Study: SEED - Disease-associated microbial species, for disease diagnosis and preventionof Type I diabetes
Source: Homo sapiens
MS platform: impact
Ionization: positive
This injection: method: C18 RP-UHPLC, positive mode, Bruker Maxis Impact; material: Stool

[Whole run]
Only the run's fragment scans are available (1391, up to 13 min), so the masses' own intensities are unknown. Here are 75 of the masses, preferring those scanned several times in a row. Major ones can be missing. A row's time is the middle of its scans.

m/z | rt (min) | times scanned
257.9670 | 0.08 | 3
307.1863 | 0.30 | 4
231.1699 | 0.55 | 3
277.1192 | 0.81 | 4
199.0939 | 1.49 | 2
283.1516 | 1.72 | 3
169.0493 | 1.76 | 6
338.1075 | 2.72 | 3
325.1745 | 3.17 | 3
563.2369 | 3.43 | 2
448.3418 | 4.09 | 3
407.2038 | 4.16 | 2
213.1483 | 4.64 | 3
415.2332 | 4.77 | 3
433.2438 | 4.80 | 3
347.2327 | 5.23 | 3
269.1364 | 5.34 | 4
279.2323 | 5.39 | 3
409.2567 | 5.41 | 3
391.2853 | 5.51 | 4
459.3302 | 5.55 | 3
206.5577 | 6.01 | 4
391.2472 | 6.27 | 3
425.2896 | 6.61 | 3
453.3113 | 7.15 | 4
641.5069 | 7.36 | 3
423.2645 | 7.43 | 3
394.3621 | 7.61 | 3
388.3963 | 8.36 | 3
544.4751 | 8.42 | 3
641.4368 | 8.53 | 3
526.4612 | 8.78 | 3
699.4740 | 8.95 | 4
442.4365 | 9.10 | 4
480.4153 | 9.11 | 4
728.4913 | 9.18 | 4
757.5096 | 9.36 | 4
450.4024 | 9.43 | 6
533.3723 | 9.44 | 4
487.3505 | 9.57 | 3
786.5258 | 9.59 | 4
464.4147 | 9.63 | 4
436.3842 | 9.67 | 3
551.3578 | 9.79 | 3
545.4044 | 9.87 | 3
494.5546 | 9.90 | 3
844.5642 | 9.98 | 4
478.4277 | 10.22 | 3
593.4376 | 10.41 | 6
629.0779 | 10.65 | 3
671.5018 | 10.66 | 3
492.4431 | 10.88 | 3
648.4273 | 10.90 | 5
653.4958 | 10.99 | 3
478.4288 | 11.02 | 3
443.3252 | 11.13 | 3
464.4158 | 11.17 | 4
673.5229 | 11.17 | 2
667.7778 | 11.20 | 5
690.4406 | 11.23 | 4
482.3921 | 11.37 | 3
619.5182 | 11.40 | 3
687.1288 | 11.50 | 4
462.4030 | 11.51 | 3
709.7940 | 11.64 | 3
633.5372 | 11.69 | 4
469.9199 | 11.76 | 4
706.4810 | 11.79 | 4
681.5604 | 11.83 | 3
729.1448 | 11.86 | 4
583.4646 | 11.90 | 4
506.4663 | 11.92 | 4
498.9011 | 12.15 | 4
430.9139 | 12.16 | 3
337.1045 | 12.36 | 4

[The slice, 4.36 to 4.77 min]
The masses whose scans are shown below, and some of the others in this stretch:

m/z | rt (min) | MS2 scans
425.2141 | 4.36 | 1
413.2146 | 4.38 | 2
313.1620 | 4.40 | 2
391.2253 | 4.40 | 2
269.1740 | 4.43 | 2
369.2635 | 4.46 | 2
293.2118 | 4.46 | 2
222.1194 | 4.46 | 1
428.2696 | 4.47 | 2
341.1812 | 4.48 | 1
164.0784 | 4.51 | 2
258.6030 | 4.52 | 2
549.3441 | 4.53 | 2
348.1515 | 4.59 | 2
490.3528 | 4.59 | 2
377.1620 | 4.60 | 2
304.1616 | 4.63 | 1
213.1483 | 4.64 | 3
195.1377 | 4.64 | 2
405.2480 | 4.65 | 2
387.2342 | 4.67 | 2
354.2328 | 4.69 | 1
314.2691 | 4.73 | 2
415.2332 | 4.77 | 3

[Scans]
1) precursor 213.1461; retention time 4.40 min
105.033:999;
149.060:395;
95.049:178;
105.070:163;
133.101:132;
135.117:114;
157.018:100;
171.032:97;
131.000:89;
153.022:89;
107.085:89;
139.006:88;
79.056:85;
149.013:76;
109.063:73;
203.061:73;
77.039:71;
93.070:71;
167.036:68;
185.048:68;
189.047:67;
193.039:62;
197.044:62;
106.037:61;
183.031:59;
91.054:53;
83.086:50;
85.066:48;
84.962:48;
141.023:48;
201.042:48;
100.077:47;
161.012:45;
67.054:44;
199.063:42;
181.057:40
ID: Tentative composition C12H21O3+. A better scan would help confirm this.
Peak assignments:
  135.117: C10H15+ (loss of C2H6O3)
  133.101: C10H13+
  109.063: C7H9O+
  107.085: C8H11+
  105.070: C8H9+
  105.033: C7H5O+
  95.049: C6H7O+
  93.070: C7H9+
  91.054: C7H7+
  85.066: C5H9O+
  83.086: C6H11+
  77.039: C6H5+
  67.054: C5H7+

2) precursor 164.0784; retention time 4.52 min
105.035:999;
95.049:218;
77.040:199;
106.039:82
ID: The ion is C10H11O2+. The selected precursor is its M+1 isotope peak.

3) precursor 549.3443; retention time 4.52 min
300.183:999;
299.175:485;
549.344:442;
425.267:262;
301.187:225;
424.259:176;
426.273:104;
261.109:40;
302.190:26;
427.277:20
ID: Likely formula C32H44N4O4 ([M+H]+, ion C32H45N4O4+). Class: Tetrapyrroles and derivatives. A better scan would help confirm this.
Peak assignments:
  549.344: C32H45N4O4+ (precursor)
  425.267: C27H37O4+
  299.175: C18H23N2O2+

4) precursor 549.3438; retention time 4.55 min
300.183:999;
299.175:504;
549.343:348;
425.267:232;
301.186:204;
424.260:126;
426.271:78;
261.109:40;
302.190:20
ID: Likely formula C32H44N4O4 ([M+H]+, ion C32H45N4O4+). Class: Tetrapyrroles and derivatives. A better scan would help confirm this.
Peak assignments:
  425.267: C27H37O4+
  299.175: C18H23N2O2+
  261.109: C15H17O4+

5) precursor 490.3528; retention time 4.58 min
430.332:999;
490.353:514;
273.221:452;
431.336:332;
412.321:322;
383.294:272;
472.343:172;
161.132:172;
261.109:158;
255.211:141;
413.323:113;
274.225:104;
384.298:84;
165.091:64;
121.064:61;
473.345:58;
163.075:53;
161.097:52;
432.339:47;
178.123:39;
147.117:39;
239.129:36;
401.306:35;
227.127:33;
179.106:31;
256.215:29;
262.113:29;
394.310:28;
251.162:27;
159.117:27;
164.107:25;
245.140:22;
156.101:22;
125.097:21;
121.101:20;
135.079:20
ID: Likely formula C29H47NO5 ([M+H]+, ion C29H48NO5+). Class: Steroids and steroid derivatives. A better scan would help confirm this.
Peak assignments:
  490.353: C29H48NO5+ (precursor)
  472.343: C29H46NO4+ (loss of H2O)
  430.332: C27H44NO3+ (loss of C2H4O2)
  412.321: C27H42NO2+ (loss of C2H6O3)
  383.294: C26H39O2+
  273.221: C19H29O+
  255.211: C19H27+
  165.091: C10H13O2+
  163.075: C10H11O2+
  161.132: C12H17+
  161.097: C11H13O+
  121.064: C8H9O+
Structure candidates for C29H47NO5 [M+H]+, most likely first:
  CC(=O)OC1CC(CO)CNC12OC1CC3C4CCC5CC(O)CCC5(C)C4CCC3(C)C1C2C (in silico) 0.12
  other 0.88

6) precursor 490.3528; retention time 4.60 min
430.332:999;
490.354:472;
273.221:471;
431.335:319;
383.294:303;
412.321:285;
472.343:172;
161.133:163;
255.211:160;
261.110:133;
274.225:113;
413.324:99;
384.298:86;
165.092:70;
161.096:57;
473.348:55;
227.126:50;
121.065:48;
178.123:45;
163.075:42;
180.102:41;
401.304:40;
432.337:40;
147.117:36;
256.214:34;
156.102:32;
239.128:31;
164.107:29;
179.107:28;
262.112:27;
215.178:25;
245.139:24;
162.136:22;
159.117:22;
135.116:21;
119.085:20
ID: Likely formula C29H47NO5 ([M+H]+, ion C29H48NO5+). Class: Steroids and steroid derivatives. A better scan would help confirm this.
Peak assignments:
  490.354: C29H48NO5+ (precursor)
  472.343: C29H46NO4+ (loss of H2O)
  430.332: C27H44NO3+ (loss of C2H4O2)
  412.321: C27H42NO2+ (loss of C2H6O3)
  401.304: C26H41O3+ (loss of C3H7NO2)
  383.294: C26H39O2+
  273.221: C19H29O+
  261.110: C15H17O4+
  255.211: C19H27+
  227.126: C12H19O4+
  180.102: C10H14NO2+
  178.123: C11H16NO+
  165.092: C10H13O2+
  163.075: C10H11O2+
  161.133: C12H17+
  161.096: C11H13O+
  121.065: C8H9O+
Structure candidates for C29H47NO5 [M+H]+, most likely first:
  CC(=O)OC1CC(CO)CNC12OC1CC3C4CCC5CC(O)CCC5(C)C4CCC3(C)C1C2C (in silico) 0.12
  other 0.88

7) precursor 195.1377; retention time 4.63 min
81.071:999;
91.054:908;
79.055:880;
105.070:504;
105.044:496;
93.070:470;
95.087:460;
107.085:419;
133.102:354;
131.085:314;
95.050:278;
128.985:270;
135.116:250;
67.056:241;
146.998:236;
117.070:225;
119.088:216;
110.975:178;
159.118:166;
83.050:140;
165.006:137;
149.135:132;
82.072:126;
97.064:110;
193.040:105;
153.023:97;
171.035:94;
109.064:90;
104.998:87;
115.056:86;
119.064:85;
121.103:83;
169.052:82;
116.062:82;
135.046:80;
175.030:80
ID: The ion is C12H19O2+.
Peak assignments:
  159.118: C12H15+ (loss of 2 H2O)
  135.116: C10H15+ (loss of C2H4O2)
  133.102: C10H13+ (loss of C2H6O2)
  131.085: C10H11+
  121.103: C9H13+ (loss of C3H6O2)
  117.070: C9H9+
  115.056: C9H7+
  109.064: C7H9O+ (loss of C5H10O)
  107.085: C8H11+ (loss of C4H8O2)
  105.070: C8H9+ (loss of C4H10O2)
  97.064: C6H9O+ (loss of C6H10O)
  95.087: C7H11+
  95.050: C6H7O+
  93.070: C7H9+
  91.054: C7H7+
  83.050: C5H7O+
  81.071: C6H9+
  79.055: C6H7+
  67.056: C5H7+

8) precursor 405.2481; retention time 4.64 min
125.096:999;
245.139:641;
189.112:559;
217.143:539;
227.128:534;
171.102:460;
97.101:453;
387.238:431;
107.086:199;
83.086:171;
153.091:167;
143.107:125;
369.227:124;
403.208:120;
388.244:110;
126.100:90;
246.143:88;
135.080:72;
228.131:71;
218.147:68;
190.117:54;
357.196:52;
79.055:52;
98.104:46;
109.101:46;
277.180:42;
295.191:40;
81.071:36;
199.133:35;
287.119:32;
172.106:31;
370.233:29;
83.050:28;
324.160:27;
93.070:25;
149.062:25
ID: Tentative composition C20H37O8+.
Peak assignments:
  387.238: C20H35O7+ (loss of H2O)
  369.227: C20H33O6+ (loss of 2 H2O)
  277.180: C17H25O3+
  245.139: C12H21O5+
  227.128: C12H19O4+
  217.143: C11H21O4+
  189.112: C9H17O4+
  171.102: C9H15O3+
  153.091: C9H13O2+
  143.107: C8H15O2+
  135.080: C9H11O+
  125.096: C8H13O+
  109.101: C8H13+
  107.086: C8H11+
  97.101: C7H13+
  83.086: C6H11+
  79.055: C6H7+

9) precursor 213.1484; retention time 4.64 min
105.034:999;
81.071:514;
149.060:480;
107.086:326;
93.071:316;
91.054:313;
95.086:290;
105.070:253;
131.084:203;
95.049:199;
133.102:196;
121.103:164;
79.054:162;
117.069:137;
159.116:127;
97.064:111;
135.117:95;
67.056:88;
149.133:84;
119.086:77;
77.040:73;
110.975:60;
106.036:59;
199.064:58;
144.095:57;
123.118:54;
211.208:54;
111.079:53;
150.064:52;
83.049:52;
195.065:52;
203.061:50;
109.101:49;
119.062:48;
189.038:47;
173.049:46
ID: The ion is C12H21O3+. A better scan would help confirm this.
Peak assignments:
  159.116: C12H15+ (loss of 3 H2O)
  149.133: C11H17+ (loss of CH2O2 + H2O)
  135.117: C10H15+ (loss of C2H6O3)
  133.102: C10H13+
  131.084: C10H11+
  123.118: C9H15+ (loss of C3H6O3)
  121.103: C9H13+ (loss of C3H8O3)
  119.086: C9H11+
  117.069: C9H9+
  111.079: C7H11O+
  109.101: C8H13+
  107.086: C8H11+
  105.070: C8H9+
  105.034: C7H5O+
  97.064: C6H9O+
  95.086: C7H11+
  95.049: C6H7O+
  93.071: C7H9+
  91.054: C7H7+
  83.049: C5H7O+
  81.071: C6H9+
  79.054: C6H7+
  77.040: C6H5+

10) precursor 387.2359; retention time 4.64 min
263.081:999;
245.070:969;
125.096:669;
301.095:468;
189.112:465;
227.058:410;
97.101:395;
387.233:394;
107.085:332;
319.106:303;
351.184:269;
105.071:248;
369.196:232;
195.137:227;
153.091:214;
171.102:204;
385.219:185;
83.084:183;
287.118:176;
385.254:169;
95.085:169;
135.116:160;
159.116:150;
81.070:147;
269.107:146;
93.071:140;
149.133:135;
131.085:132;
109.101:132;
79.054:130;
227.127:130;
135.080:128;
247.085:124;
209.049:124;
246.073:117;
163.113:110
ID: Tentative composition C20H35O7+. A better scan would help confirm this.
Peak assignments:
  227.127: C12H19O4+
  195.137: C12H19O2+
  189.112: C9H17O4+
  171.102: C9H15O3+
  163.113: C11H15O+
  159.116: C12H15+
  153.091: C9H13O2+
  149.133: C11H17+
  135.116: C10H15+
  135.080: C9H11O+
  131.085: C10H11+
  125.096: C8H13O+
  109.101: C8H13+
  107.085: C8H11+
  105.071: C8H9+
  97.101: C7H13+
  95.085: C7H11+
  93.071: C7H9+
  83.084: C6H11+
  81.070: C6H9+
  79.054: C6H7+

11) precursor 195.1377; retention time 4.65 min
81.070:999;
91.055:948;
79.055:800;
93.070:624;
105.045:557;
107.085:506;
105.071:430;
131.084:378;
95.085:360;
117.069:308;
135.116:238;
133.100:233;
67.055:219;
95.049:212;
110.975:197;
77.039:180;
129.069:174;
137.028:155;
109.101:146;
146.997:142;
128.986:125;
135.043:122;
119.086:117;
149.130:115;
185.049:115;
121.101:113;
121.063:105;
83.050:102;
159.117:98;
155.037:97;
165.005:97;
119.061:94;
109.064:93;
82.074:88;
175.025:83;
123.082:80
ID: The ion is C12H19O2+.
Peak assignments:
  159.117: C12H15+ (loss of 2 H2O)
  135.116: C10H15+ (loss of C2H4O2)
  133.100: C10H13+ (loss of C2H6O2)
  131.084: C10H11+
  129.069: C10H9+
  123.082: C8H11O+ (loss of C4H8O)
  121.101: C9H13+ (loss of C3H6O2)
  121.063: C8H9O+ (loss of C4H10O)
  119.086: C9H11+ (loss of C3H8O2)
  117.069: C9H9+
  109.101: C8H13+ (loss of C4H6O2)
  109.064: C7H9O+ (loss of C5H10O)
  107.085: C8H11+ (loss of C4H8O2)
  105.071: C8H9+ (loss of C4H10O2)
  95.085: C7H11+
  95.049: C6H7O+
  93.070: C7H9+
  91.055: C7H7+
  83.050: C5H7O+
  81.070: C6H9+
  79.055: C6H7+
  77.039: C6H5+
  67.055: C5H7+

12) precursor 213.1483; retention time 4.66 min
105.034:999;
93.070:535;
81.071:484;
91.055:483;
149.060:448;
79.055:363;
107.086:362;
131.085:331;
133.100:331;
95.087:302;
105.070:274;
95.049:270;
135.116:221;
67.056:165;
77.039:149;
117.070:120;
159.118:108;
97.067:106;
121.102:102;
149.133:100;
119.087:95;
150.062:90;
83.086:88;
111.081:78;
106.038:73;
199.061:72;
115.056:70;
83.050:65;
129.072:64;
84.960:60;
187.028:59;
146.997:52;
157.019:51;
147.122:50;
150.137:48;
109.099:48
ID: The ion is C12H21O3+. A better scan would help confirm this.
Peak assignments:
  159.118: C12H15+ (loss of 3 H2O)
  149.133: C11H17+ (loss of CH2O2 + H2O)
  135.116: C10H15+ (loss of C2H6O3)
  133.100: C10H13+
  131.085: C10H11+
  129.072: C10H9+
  121.102: C9H13+ (loss of C3H8O3)
  119.087: C9H11+
  117.070: C9H9+
  115.056: C9H7+
  111.081: C7H11O+
  107.086: C8H11+
  105.070: C8H9+
  105.034: C7H5O+
  97.067: C6H9O+
  95.087: C7H11+
  95.049: C6H7O+
  93.070: C7H9+
  91.055: C7H7+
  83.086: C6H11+
  83.050: C5H7O+
  81.071: C6H9+
  79.055: C6H7+
  77.039: C6H5+

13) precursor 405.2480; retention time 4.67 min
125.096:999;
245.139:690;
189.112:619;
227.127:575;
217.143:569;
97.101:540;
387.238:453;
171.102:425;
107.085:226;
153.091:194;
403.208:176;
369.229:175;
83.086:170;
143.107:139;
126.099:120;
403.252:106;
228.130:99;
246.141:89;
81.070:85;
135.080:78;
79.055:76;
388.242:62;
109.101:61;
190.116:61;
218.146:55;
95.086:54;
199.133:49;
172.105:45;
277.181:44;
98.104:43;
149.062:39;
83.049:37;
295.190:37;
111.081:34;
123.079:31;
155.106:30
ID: Tentative composition C20H37O8+.
Peak assignments:
  387.238: C20H35O7+ (loss of H2O)
  369.229: C20H33O6+ (loss of 2 H2O)
  277.181: C17H25O3+
  245.139: C12H21O5+
  227.127: C12H19O4+
  217.143: C11H21O4+
  199.133: C11H19O3+
  189.112: C9H17O4+
  171.102: C9H15O3+
  153.091: C9H13O2+
  143.107: C8H15O2+
  135.080: C9H11O+
  125.096: C8H13O+
  109.101: C8H13+
  107.085: C8H11+
  97.101: C7H13+
  95.086: C7H11+
  83.086: C6H11+
  81.070: C6H9+
  79.055: C6H7+

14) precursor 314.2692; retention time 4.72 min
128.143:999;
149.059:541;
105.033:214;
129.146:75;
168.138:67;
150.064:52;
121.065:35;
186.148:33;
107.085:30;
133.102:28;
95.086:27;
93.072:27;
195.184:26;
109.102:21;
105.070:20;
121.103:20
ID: Tentative composition C18H36NO3+.
Peak assignments:
  168.138: C10H18NO+
  128.143: C8H18N+
  105.033: C7H5O+

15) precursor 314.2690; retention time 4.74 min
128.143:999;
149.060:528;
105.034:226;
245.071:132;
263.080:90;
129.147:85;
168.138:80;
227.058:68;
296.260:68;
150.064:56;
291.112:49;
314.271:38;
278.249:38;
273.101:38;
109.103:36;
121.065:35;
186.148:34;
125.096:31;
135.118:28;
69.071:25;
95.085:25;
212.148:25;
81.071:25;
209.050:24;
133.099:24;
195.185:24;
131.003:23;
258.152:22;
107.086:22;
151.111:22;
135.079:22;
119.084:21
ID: Tentative composition C18H36NO3+.
Peak assignments:
  314.271: C18H36NO3+ (precursor)
  296.260: C18H34NO2+ (loss of H2O)
  168.138: C10H18NO+
  128.143: C8H18N+
  105.034: C7H5O+

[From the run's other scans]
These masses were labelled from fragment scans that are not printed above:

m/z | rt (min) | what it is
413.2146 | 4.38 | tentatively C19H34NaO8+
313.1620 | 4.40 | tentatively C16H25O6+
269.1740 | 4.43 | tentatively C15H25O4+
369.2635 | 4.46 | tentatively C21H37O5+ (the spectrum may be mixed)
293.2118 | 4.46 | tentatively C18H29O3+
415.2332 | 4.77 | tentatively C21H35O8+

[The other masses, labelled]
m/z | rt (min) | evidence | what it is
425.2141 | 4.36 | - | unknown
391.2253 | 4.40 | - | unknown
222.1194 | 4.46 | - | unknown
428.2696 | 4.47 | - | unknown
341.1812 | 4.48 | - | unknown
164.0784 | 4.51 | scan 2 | perhaps an isotope peak of C10H11O2+
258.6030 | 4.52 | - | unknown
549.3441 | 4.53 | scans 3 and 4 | probably C32H44N4O4 [M+H]+
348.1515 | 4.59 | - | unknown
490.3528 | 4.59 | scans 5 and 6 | probably C29H47NO5 [M+H]+
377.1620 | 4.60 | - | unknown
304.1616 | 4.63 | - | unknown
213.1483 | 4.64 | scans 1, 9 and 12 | tentatively C12H21O3+
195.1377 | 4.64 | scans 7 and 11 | C12H19O2+
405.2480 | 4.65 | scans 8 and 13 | tentatively C20H37O8+
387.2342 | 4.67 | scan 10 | tentatively C20H35O7+
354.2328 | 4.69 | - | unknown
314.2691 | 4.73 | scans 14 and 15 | tentatively C18H36NO3+